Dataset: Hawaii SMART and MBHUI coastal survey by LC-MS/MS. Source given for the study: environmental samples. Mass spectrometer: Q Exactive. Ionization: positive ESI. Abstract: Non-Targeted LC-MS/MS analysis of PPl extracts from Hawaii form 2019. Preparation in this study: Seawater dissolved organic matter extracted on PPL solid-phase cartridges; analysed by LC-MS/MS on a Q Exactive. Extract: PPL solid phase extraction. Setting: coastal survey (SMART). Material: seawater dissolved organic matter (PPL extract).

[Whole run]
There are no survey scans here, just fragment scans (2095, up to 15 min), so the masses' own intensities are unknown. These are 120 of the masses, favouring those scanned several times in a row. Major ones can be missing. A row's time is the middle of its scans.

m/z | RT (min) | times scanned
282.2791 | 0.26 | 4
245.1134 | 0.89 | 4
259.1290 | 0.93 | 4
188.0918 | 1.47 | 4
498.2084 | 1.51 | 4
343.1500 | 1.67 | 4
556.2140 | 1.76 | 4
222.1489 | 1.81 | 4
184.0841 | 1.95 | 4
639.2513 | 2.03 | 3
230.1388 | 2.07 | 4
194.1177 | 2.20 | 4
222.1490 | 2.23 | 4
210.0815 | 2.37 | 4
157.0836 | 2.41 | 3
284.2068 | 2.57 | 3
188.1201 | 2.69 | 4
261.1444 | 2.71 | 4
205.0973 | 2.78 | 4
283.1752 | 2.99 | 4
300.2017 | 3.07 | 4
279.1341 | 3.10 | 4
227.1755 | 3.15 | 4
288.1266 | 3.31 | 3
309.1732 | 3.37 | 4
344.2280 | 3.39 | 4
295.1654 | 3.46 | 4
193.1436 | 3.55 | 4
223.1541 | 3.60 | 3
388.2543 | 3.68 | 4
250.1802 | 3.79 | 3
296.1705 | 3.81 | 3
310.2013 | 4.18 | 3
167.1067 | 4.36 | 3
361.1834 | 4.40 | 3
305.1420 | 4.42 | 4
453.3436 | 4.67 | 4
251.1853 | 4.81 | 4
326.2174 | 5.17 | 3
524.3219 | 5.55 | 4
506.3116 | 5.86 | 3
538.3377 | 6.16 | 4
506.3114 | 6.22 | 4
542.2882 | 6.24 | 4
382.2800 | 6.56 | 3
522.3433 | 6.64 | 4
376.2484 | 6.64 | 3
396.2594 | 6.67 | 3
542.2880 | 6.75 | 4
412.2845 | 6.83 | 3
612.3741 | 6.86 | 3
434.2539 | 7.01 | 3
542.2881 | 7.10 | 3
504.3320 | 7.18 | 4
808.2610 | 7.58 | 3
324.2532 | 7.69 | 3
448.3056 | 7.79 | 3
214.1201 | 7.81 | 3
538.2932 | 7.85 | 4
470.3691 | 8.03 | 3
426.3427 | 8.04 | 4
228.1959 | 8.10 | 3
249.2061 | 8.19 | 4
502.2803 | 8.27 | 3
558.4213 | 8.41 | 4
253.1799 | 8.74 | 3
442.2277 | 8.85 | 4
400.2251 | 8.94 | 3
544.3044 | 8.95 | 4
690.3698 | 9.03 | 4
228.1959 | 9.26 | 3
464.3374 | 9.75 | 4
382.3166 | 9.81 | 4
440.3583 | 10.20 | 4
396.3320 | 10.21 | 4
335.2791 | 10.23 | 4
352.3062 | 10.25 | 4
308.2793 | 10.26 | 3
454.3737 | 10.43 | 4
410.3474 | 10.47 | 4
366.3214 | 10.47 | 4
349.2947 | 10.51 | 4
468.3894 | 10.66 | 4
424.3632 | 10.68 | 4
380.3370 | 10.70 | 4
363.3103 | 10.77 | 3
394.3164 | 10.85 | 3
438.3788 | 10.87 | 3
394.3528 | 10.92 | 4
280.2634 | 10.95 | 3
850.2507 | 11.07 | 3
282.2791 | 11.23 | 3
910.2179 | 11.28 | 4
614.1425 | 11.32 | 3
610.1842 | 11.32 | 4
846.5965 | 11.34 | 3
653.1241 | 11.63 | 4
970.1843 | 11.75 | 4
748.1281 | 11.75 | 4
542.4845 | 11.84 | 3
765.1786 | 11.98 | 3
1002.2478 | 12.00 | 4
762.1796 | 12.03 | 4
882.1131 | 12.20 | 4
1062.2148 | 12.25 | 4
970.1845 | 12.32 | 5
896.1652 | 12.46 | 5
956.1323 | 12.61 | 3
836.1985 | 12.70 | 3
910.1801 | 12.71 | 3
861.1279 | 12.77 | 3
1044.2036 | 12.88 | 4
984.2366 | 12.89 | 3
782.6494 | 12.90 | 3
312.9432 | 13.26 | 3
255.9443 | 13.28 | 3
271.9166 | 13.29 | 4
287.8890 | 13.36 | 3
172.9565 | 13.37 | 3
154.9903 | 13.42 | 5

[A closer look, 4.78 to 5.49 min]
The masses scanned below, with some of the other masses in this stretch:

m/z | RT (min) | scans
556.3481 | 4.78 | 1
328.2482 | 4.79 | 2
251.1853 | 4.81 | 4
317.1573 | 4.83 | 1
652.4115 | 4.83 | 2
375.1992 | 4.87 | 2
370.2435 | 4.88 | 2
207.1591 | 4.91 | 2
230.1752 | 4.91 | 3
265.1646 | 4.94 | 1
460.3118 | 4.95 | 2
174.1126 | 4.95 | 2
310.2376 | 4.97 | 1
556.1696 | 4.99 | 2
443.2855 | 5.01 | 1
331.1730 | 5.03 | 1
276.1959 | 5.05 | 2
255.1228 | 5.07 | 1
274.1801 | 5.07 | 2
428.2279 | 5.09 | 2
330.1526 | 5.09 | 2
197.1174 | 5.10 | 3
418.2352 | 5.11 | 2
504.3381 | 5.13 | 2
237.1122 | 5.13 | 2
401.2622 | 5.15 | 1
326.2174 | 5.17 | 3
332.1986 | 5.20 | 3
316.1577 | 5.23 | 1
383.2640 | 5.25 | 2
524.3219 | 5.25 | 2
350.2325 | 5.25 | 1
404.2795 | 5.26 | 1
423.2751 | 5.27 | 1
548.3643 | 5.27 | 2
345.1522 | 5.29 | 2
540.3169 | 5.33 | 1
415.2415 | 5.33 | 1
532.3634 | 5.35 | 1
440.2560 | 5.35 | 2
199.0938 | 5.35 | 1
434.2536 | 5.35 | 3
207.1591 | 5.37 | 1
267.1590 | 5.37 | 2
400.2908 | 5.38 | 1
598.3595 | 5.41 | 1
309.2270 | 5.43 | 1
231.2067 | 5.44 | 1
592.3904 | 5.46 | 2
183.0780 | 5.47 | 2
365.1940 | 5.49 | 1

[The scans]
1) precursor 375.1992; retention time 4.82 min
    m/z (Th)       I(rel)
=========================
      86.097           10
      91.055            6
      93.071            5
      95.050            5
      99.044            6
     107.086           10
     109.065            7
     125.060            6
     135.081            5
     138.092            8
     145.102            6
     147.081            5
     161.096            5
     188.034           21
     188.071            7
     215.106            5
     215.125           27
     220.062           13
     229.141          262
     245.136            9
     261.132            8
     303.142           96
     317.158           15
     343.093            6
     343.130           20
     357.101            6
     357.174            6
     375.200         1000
C16H32NaO8+; most likely C16H32O8 as [M+Na]+. No structure assigned. (p = 0.75).
Fragment ions:
- 375.200 C16H32NaO8+ precursor
- 317.158 C13H26NaO7+ (C3H6O lost)
- 303.142 C12H24NaO7+ (C4H8O lost)
- 229.141 C10H22NaO4+
- 215.125 C9H20NaO4+

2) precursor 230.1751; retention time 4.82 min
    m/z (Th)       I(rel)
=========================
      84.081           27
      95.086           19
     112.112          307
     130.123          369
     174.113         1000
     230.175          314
[M+H]+ of C12H23NO3, probably Icaridin, CCC(C)OC(=O)N1CCCCC1CCO. (p = 0.81). Likely class: Piperidines.
Fragment ions:
- 230.175 C12H24NO3+ precursor
- 174.113 C8H16NO3+ (C4H8 lost)
- 130.123 C7H16NO+
- 112.112 C7H14N+
Structure candidates for C12H23NO3 [M+H]+, most likely first:
- Icaridin, CCC(C)OC(=O)N1CCCCC1CCO: 81%
- something else: 19%

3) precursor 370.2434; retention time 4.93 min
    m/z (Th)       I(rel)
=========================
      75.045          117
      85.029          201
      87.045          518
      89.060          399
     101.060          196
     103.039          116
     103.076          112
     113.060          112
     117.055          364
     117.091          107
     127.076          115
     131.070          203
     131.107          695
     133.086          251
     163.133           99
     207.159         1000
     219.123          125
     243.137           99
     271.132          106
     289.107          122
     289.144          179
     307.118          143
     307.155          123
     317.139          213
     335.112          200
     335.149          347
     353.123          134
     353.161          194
Appears at about the same time as scan 1, and together they fit one molecule, C16H32O8, as [M+Na]+ there and [M+NH4]+ here. The ion is then C16H36NO8+.
Fragment ions:
- 207.159 C10H23O4+
- 163.133 C8H19O3+
- 133.086 C6H13O3+
- 131.107 C7H15O2+
- 131.070 C6H11O3+
- 127.076 C7H11O2+
- 117.091 C6H13O2+
- 117.055 C5H9O3+
- 113.060 C6H9O2+
- 103.076 C5H11O2+
- 103.039 C4H7O3+
- 101.060 C5H9O2+
- 89.060 C4H9O2+
- 87.045 C4H7O2+
- 85.029 C4H5O2+
- 75.045 C3H7O2+

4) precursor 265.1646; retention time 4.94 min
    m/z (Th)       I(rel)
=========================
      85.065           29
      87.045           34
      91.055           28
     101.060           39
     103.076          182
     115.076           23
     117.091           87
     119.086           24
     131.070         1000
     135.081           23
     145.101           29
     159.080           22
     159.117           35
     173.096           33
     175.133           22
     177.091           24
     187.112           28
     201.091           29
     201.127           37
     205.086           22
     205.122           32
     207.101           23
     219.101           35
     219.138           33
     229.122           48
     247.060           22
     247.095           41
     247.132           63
C12H25O6+; most likely C12H24O6 as [M+H]+. No structure assigned. (p = 0.93).
Fragment ions:
- 131.070 C6H11O3+
- 117.091 C6H13O2+
- 103.076 C5H11O2+
Structure candidates for C12H24O6 [M+H]+, most likely first:
- 2-[2-(2-hydroxypropoxy)propoxy]propyl 2-hydroxypropanoate, CC(O)COC(C)COC(C)COC(=O)C(C)O: 10%
- CC(O)COC(C)COC(C)COC(C)C(=O)O (in silico): 5%
- something else: 85%

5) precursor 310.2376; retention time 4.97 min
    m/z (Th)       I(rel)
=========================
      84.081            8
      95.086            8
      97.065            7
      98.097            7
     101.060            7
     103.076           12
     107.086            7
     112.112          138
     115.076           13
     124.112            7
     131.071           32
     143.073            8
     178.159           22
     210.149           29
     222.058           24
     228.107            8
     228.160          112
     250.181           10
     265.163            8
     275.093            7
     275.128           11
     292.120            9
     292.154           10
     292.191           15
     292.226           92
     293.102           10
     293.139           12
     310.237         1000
Ion formula C18H32NO3+; adduct and structure open. (p = 0.97).
Fragment ions:
- 310.237 C18H32NO3+ precursor
- 250.181 C15H24NO2+ (C3H8O lost)
- 228.160 C12H22NO3+ (C6H10 lost)
- 210.149 C12H20NO2+
- 178.159 C12H20N+
- 131.071 C6H11O3+
- 124.112 C8H14N+
- 115.076 C6H11O2+
- 112.112 C7H14N+
- 107.086 C8H11+
- 103.076 C5H11O2+
- 101.060 C5H9O2+
- 98.097 C6H12N+
- 97.065 C6H9O+
- 95.086 C7H11+
- 84.081 C5H10N+

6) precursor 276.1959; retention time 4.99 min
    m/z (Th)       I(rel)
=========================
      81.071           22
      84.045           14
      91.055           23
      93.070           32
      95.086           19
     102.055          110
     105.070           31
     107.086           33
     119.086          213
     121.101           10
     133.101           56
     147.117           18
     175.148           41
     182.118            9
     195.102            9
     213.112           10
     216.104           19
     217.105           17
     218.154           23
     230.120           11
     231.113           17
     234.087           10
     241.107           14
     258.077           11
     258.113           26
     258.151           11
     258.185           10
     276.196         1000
Ion formula C17H26NO2+; adduct and structure open. (p = 0.99).
Fragment ions:
- 276.196 C17H26NO2+ precursor
- 258.185 C17H24NO+ (H2O lost)
- 218.154 C14H20NO+ (C3H6O lost)
- 182.118 C10H16NO2+ (C7H10 lost)
- 175.148 C13H19+
- 147.117 C11H15+
- 133.101 C10H13+
- 121.101 C9H13+
- 119.086 C9H11+
- 107.086 C8H11+
- 105.070 C8H9+
- 102.055 C4H8NO2+
- 95.086 C7H11+
- 93.070 C7H9+
- 91.055 C7H7+
- 84.045 C4H6NO+
- 81.071 C6H9+

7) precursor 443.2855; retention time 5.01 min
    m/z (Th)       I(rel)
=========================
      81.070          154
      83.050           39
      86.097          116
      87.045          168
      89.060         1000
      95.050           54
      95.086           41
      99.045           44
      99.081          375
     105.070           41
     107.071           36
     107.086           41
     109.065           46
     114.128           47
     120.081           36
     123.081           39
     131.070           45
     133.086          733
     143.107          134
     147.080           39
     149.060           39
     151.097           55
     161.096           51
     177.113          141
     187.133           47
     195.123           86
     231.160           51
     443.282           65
Low-mass fragments fit 151.097 C6H15O4+, 143.107 C8H15O2+, 133.086 C6H13O3+, 99.081 C6H11O+, 95.050 C6H7O+, 89.060 C4H9O2+, 87.045 C4H7O2+, 86.097 C5H12N+, 81.070 C6H9+. Possible markers: 133.086 (polyethylene glycol unit), 89.060 (polyethylene glycol unit).

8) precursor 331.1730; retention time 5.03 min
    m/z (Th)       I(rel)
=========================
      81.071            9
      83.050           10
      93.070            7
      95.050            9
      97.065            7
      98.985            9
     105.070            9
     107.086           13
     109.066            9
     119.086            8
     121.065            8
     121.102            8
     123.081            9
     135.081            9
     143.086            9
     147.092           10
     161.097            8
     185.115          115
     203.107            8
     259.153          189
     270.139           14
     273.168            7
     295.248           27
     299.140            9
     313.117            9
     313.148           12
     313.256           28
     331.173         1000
C14H28NaO7+; most likely C14H28O7 as [M+Na]+. No structure assigned. This ion alone may not settle the call. (p = 0.93).
Fragment ions:
- 331.173 C14H28NaO7+ precursor
- 259.153 C11H24NaO5+ (C3H4O2 lost)
- 203.107 C13H15O2+
- 185.115 C8H18NaO3+
- 161.097 C11H13O+
- 143.086 C11H11+
- 135.081 C9H11O+
- 123.081 C8H11O+
- 121.102 C9H13+
- 121.065 C8H9O+
- 119.086 C9H11+
- 109.066 C7H9O+
- 107.086 C8H11+
- 105.070 C8H9+
- 95.050 C6H7O+
- 83.050 C5H7O+
- 81.071 C6H9+

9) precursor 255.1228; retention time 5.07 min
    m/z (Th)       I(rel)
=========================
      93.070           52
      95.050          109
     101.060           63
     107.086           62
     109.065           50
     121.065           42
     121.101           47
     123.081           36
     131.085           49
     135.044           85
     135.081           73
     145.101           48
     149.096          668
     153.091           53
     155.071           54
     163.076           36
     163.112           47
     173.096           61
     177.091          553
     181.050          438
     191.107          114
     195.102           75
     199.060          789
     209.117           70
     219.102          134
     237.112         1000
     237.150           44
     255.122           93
C13H19O5+; most likely C13H18O5 as [M+H]+. No structure assigned. (p = 0.95).
Fragment ions:
- 255.122 C13H19O5+ precursor
- 237.112 C13H17O4+ (H2O lost)
- 219.102 C13H15O3+ (2 H2O lost)
- 199.060 C9H11O5+ (C4H8 lost)
- 195.102 C11H15O3+ (C2H4O2 lost)
- 191.107 C12H15O2+ (CH2O2 + H2O lost)
- 181.050 C9H9O4+ (C4H10O lost)
- 177.091 C11H13O2+ (C2H6O3 lost)
- 173.096 C12H13O+
- 163.112 C11H15O+ (C2H4O4 lost)
- 155.071 C8H11O3+
- 153.091 C9H13O2+
- 149.096 C10H13O+
- 145.101 C11H13+
- 135.081 C9H11O+
- 135.044 C8H7O2+
- 131.085 C10H11+
- 121.101 C9H13+
- 121.065 C8H9O+
- 109.065 C7H9O+
- 107.086 C8H11+
- 101.060 C5H9O2+
- 95.050 C6H7O+
- 93.070 C7H9+

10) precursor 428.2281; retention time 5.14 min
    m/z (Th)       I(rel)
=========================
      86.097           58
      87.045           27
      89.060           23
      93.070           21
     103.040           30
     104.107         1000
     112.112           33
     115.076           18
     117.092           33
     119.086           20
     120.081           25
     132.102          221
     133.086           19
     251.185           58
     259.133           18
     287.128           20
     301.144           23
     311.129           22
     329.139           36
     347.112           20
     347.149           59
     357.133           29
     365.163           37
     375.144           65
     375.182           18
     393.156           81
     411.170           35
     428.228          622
Tentative composition C21H34NO8+. This spectrum alone may not be enough to confirm it. (p = 0.74).
Fragment ions:
- 428.228 C21H34NO8+ precursor
- 347.149 C19H23O6+
- 251.185 C12H27O5+

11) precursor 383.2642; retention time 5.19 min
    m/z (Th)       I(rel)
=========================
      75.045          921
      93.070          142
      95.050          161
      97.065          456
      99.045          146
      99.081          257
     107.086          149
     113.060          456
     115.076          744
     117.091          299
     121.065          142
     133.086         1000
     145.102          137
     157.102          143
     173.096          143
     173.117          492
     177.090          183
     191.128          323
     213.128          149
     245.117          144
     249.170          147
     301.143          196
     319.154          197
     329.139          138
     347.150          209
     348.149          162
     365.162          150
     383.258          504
Formula candidates: C18H39O8+ 0.78. Top candidate: [M+H]+ of C18H38O8. If C18H39O8+: assigned ions: 249.170 C12H25O5+, 191.128 C9H19O4+, 173.117 C9H17O3+, 173.096 C12H13O+, 157.102 C12H13+, 145.102 C11H13+, 133.086 C6H13O3+, 121.065 C8H9O+, 117.091 C6H13O2+, 115.076 C6H11O2+, 113.060 C6H9O2+, 107.086 C8H11+, 99.081 C6H11O+, 99.045 C5H7O2+, 97.065 C6H9O+, 95.050 C6H7O+, 93.070 C7H9+, 75.045 C3H7O2+.

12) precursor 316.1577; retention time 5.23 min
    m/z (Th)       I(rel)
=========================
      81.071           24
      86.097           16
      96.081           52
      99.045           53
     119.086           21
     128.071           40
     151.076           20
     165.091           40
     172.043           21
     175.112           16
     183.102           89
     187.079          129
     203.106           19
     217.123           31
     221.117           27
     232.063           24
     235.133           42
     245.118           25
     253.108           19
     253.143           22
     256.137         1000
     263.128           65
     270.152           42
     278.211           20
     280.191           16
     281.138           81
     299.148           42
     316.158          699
C15H26NO4S+; most likely C15H25NO4S as [M+H]+. No structure assigned. (p = 0.76).
Fragment ions:
- 316.158 C15H26NO4S+ precursor
- 256.137 C13H22NO2S+ (C2H4O2 lost)
- 235.133 C14H19O3+
- 187.079 C9H15O2S+
- 183.102 C10H15O3+
- 165.091 C10H13O2+
- 99.045 C5H7O2+
- 96.081 C6H10N+

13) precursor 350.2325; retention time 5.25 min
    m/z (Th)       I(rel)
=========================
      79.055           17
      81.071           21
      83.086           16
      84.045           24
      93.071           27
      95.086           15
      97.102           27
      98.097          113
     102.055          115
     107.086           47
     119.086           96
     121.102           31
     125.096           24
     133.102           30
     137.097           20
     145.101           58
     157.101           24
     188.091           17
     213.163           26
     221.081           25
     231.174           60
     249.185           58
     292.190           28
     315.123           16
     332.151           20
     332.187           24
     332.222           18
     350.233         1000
Ion formula C20H32NO4+; adduct and structure open. (p = 1.00).
Fragment ions:
- 350.233 C20H32NO4+ precursor
- 332.222 C20H30NO3+ (H2O lost)
- 249.185 C16H25O2+
- 231.174 C16H23O+
- 221.081 C12H13O4+
- 157.101 C12H13+
- 145.101 C11H13+
- 137.097 C9H13O+
- 133.102 C10H13+
- 125.096 C8H13O+
- 121.102 C9H13+
- 119.086 C9H11+
- 107.086 C8H11+
- 102.055 C4H8NO2+
- 98.097 C6H12N+
- 97.102 C7H13+
- 95.086 C7H11+
- 93.071 C7H9+
- 84.045 C4H6NO+
- 83.086 C6H11+
- 81.071 C6H9+
- 79.055 C6H7+

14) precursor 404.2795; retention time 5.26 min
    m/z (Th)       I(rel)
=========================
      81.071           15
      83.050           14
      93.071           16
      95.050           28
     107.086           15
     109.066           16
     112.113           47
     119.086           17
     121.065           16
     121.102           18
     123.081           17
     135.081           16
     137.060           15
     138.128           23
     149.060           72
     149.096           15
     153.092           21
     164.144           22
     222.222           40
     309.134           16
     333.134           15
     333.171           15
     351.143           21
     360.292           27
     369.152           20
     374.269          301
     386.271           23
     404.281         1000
Ion formula C24H38NO4+; adduct and structure open. (p = 0.96).
Fragment ions:
- 404.281 C24H38NO4+ precursor
- 386.271 C24H36NO3+ (H2O lost)
- 374.269 C23H36NO3+ (CH2O lost)
- 222.222 C15H28N+
- 164.144 C11H18N+
- 153.092 C9H13O2+
- 149.096 C10H13O+
- 149.060 C9H9O2+
- 138.128 C9H16N+
- 137.060 C8H9O2+
- 135.081 C9H11O+
- 123.081 C8H11O+
- 121.102 C9H13+
- 121.065 C8H9O+
- 119.086 C9H11+
- 112.113 C7H14N+
- 109.066 C7H9O+
- 107.086 C8H11+
- 95.050 C6H7O+
- 93.071 C7H9+
- 83.050 C5H7O+
- 81.071 C6H9+

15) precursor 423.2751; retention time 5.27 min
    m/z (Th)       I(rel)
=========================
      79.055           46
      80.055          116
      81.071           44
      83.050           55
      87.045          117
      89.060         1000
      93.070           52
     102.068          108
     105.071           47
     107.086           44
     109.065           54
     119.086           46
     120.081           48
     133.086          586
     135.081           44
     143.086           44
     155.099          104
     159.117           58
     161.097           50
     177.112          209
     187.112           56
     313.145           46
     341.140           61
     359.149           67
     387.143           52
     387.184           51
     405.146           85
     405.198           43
Formula only (level 4): C24H38O6, [M+H]+.
Fragment ions:
- 187.112 C13H15O+
- 161.097 C11H13O+
- 159.117 C12H15+
- 143.086 C11H11+
- 135.081 C9H11O+
- 119.086 C9H11+
- 109.065 C7H9O+
- 107.086 C8H11+
- 105.071 C8H9+
- 93.070 C7H9+
- 87.045 C4H7O2+
- 83.050 C5H7O+
- 81.071 C6H9+
- 79.055 C6H7+

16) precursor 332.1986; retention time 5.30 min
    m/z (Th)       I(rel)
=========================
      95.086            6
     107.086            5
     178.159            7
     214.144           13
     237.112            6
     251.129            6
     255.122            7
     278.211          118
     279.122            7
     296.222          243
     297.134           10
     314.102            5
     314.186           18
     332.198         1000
Neutral losses: HCl to 296.222. Formula candidates: C17H31ClNO3+ 0.17.

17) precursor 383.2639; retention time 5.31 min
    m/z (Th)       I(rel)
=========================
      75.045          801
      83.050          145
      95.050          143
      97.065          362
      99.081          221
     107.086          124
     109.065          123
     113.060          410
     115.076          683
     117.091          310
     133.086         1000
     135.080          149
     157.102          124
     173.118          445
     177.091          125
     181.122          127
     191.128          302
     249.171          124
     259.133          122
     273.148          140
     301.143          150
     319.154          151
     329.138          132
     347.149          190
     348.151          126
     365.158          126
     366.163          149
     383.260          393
C18H39O8+; most likely C18H38O8 as [M+H]+. No structure assigned. (p = 0.88).
Fragment ions:
- 249.171 C12H25O5+
- 191.128 C9H19O4+
- 181.122 C11H17O2+
- 177.091 C11H13O2+
- 173.118 C9H17O3+
- 157.102 C12H13+
- 135.080 C9H11O+
- 133.086 C6H13O3+
- 117.091 C6H13O2+
- 115.076 C6H11O2+
- 113.060 C6H9O2+
- 109.065 C7H9O+
- 107.086 C8H11+
- 99.081 C6H11O+
- 97.065 C6H9O+
- 95.050 C6H7O+
- 83.050 C5H7O+
- 75.045 C3H7O2+

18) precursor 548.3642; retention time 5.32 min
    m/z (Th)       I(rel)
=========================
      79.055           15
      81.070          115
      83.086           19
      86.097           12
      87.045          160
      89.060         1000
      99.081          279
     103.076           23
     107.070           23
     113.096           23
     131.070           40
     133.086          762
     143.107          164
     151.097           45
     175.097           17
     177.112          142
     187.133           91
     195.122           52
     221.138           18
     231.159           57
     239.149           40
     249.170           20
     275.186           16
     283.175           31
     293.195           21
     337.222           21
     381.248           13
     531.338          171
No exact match. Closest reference: undecaethylene glycol, OCCOCCOCCOCCOCCOCCOCCOCCOCCOCCOCCO ([M+NH4]+ 520.3328), shifted by +28.0313 (+C2H4). That gives C24H50O12 ([M+NH4]+). The scaffold is a hypothesis.
Fragment ions:
- 531.338 C24H51O12+ (NH3 lost)
- 249.170 C12H25O5+
- 221.138 C10H21O5+
- 177.112 C8H17O4+
- 175.097 C8H15O4+
- 133.086 C6H13O3+
- 131.070 C6H11O3+
- 89.060 C4H9O2+
- 87.045 C4H7O2+

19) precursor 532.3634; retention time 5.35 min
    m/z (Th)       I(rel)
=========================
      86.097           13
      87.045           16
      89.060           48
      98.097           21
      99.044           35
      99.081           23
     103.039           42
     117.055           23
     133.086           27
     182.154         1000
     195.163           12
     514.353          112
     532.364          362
Tentative composition C31H50NO6+. (p = 0.81).
Fragment ions:
- 532.364 C31H50NO6+ precursor
- 514.353 C31H48NO5+ (H2O lost)
- 182.154 C11H20NO+
- 103.039 C4H7O3+

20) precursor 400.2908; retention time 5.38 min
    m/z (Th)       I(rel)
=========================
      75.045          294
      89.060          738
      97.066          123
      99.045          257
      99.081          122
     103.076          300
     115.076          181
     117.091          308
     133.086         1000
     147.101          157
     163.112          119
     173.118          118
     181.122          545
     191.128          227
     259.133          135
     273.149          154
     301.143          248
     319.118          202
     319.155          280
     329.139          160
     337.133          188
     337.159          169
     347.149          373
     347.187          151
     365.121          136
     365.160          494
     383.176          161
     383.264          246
C18H42NO8+; most likely C18H38O8 as [M+NH4]+. No structure assigned. (p = 0.92). Likely class: Organooxygen compounds.
Fragment ions:
- 383.264 C18H39O8+ (NH3 lost)
- 191.128 C9H19O4+
- 181.122 C11H17O2+
- 173.118 C9H17O3+
- 163.112 C11H15O+
- 147.101 C7H15O3+
- 133.086 C6H13O3+
- 117.091 C6H13O2+
- 115.076 C6H11O2+
- 103.076 C5H11O2+
- 99.081 C6H11O+
- 99.045 C5H7O2+
- 97.066 C6H9O+
- 89.060 C4H9O2+
- 75.045 C3H7O2+
Structure candidates for C18H38O8 [M+NH4]+, most likely first:
- CC(CO)OCC(C)OCC(C)OCC(C)OCCOCCOCCO (in silico): 6%
- OCCCOCCCOCCCOCCCOCCOCCOCCO (in silico): 4%
- something else: 90%

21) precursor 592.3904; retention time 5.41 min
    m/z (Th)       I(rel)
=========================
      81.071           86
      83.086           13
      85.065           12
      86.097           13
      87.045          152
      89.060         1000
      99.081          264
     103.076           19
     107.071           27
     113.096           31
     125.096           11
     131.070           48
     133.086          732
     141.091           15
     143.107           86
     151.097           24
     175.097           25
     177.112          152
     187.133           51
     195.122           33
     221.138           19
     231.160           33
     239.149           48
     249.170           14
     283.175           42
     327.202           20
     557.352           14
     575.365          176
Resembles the [M+NH4]+ spectrum of dodecaethylene glycol (OCCOCCOCCOCCOCCOCCOCCOCCOCCOCCOCCOCCO, m/z 564.3590); the precursor differs by +C2H4. So [M+NH4]+ of C26H54O13. The link is tentative.
Fragment ions:
- 575.365 C26H55O13+ (NH3 lost)
- 249.170 C12H25O5+
- 221.138 C10H21O5+
- 177.112 C8H17O4+
- 175.097 C8H15O4+
- 133.086 C6H13O3+
- 131.070 C6H11O3+
- 89.060 C4H9O2+
- 87.045 C4H7O2+

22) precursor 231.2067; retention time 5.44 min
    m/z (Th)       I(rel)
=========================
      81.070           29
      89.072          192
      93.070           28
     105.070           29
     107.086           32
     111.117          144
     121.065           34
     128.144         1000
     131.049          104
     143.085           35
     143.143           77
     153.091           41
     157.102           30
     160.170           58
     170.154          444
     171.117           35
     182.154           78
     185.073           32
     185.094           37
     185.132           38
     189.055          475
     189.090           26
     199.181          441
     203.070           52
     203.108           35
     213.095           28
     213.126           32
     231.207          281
C12H27N2O2+; most likely C12H26N2O2 as [M+H]+. No structure assigned. (p = 0.95).
Fragment ions:
- 231.207 C12H27N2O2+ precursor
- 199.181 C11H23N2O+ (CH4O lost)
- 182.154 C11H20NO+
- 170.154 C10H20NO+ (C2H7NO lost)
- 160.170 C9H22NO+ (C3H5NO lost)
- 143.143 C9H19O+ (C3H8N2O lost)
- 128.144 C8H18N+
- 111.117 C8H15+
- 89.072 C3H9N2O+

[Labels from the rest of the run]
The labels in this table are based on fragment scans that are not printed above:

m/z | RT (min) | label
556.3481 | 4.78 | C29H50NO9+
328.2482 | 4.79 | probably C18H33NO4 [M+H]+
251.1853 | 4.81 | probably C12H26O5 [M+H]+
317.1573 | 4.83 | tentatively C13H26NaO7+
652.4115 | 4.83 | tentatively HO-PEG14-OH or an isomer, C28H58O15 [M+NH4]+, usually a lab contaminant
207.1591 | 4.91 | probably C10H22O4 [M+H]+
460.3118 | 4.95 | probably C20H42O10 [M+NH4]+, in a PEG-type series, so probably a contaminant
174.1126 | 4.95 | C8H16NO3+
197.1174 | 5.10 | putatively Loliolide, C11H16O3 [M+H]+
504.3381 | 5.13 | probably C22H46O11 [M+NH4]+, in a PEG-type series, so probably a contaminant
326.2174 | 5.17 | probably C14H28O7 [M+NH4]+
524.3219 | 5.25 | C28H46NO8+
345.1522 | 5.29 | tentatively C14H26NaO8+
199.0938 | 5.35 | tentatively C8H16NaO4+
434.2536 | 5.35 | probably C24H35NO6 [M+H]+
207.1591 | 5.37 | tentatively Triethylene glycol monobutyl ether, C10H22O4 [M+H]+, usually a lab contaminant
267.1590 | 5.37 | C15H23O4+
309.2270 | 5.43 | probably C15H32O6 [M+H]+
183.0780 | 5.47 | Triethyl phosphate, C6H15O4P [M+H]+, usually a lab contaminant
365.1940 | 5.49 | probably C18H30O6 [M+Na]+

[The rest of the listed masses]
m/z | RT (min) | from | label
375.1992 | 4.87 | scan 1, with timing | probably [M+Na]+ of the molecule that gives 370.2435 (C16H32O8)
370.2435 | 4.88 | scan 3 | probably C16H32O8 [M+NH4]+
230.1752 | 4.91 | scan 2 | likely Icaridin, C12H23NO3 [M+H]+
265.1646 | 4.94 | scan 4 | probably C12H24O6 [M+H]+
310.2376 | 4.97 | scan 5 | C18H32NO3+
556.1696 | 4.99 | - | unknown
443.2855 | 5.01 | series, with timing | probably [M+H]+ of the molecule that gives 460.3118 (C20H42O10), in a PEG-type series, so probably a contaminant
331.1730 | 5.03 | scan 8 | probably C14H28O7 [M+Na]+
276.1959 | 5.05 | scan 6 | C17H26NO2+
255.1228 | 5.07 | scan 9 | probably C13H18O5 [M+H]+
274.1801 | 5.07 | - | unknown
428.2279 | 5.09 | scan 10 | tentatively C21H34NO8+
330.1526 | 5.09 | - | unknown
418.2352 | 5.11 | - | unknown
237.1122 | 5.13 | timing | probably [M+H-H2O]+ of the molecule that gives 255.1228 (C13H18O5)
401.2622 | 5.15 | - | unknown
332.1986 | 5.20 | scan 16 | unknown
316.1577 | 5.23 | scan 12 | probably C15H25NO4S [M+H]+
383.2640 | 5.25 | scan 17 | probably C18H38O8 [M+H]+
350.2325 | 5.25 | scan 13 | C20H32NO4+
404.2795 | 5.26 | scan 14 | C24H38NO4+
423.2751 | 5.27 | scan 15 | probably C24H38O6 [M+H]+
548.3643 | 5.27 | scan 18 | probably C24H50O12 [M+NH4]+, in a PEG-type series, so probably a contaminant
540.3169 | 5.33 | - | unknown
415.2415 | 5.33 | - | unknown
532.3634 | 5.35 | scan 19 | tentatively C31H50NO6+
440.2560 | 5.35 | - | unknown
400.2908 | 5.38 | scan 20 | probably C18H38O8 [M+NH4]+
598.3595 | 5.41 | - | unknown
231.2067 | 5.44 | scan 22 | probably C12H26N2O2 [M+H]+
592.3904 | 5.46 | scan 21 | probably C26H54O13 [M+NH4]+, in a PEG-type series, so probably a contaminant

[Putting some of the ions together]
- At 4.88 min, 2 masses probably come from one molecule, C16H32O8: 370.2435 [M+NH4]+ and 375.1992 [M+Na]+.
- At 4.95 min, 2 masses probably come from one molecule, C20H42O10, in a PEG-type series, so probably a contaminant: 460.3118 [M+NH4]+ and 443.2855 [M+H]+.
- At 5.07 min, 2 masses probably come from one molecule, C13H18O5: 255.1228 [M+H]+ and 237.1122 [M+H-H2O]+.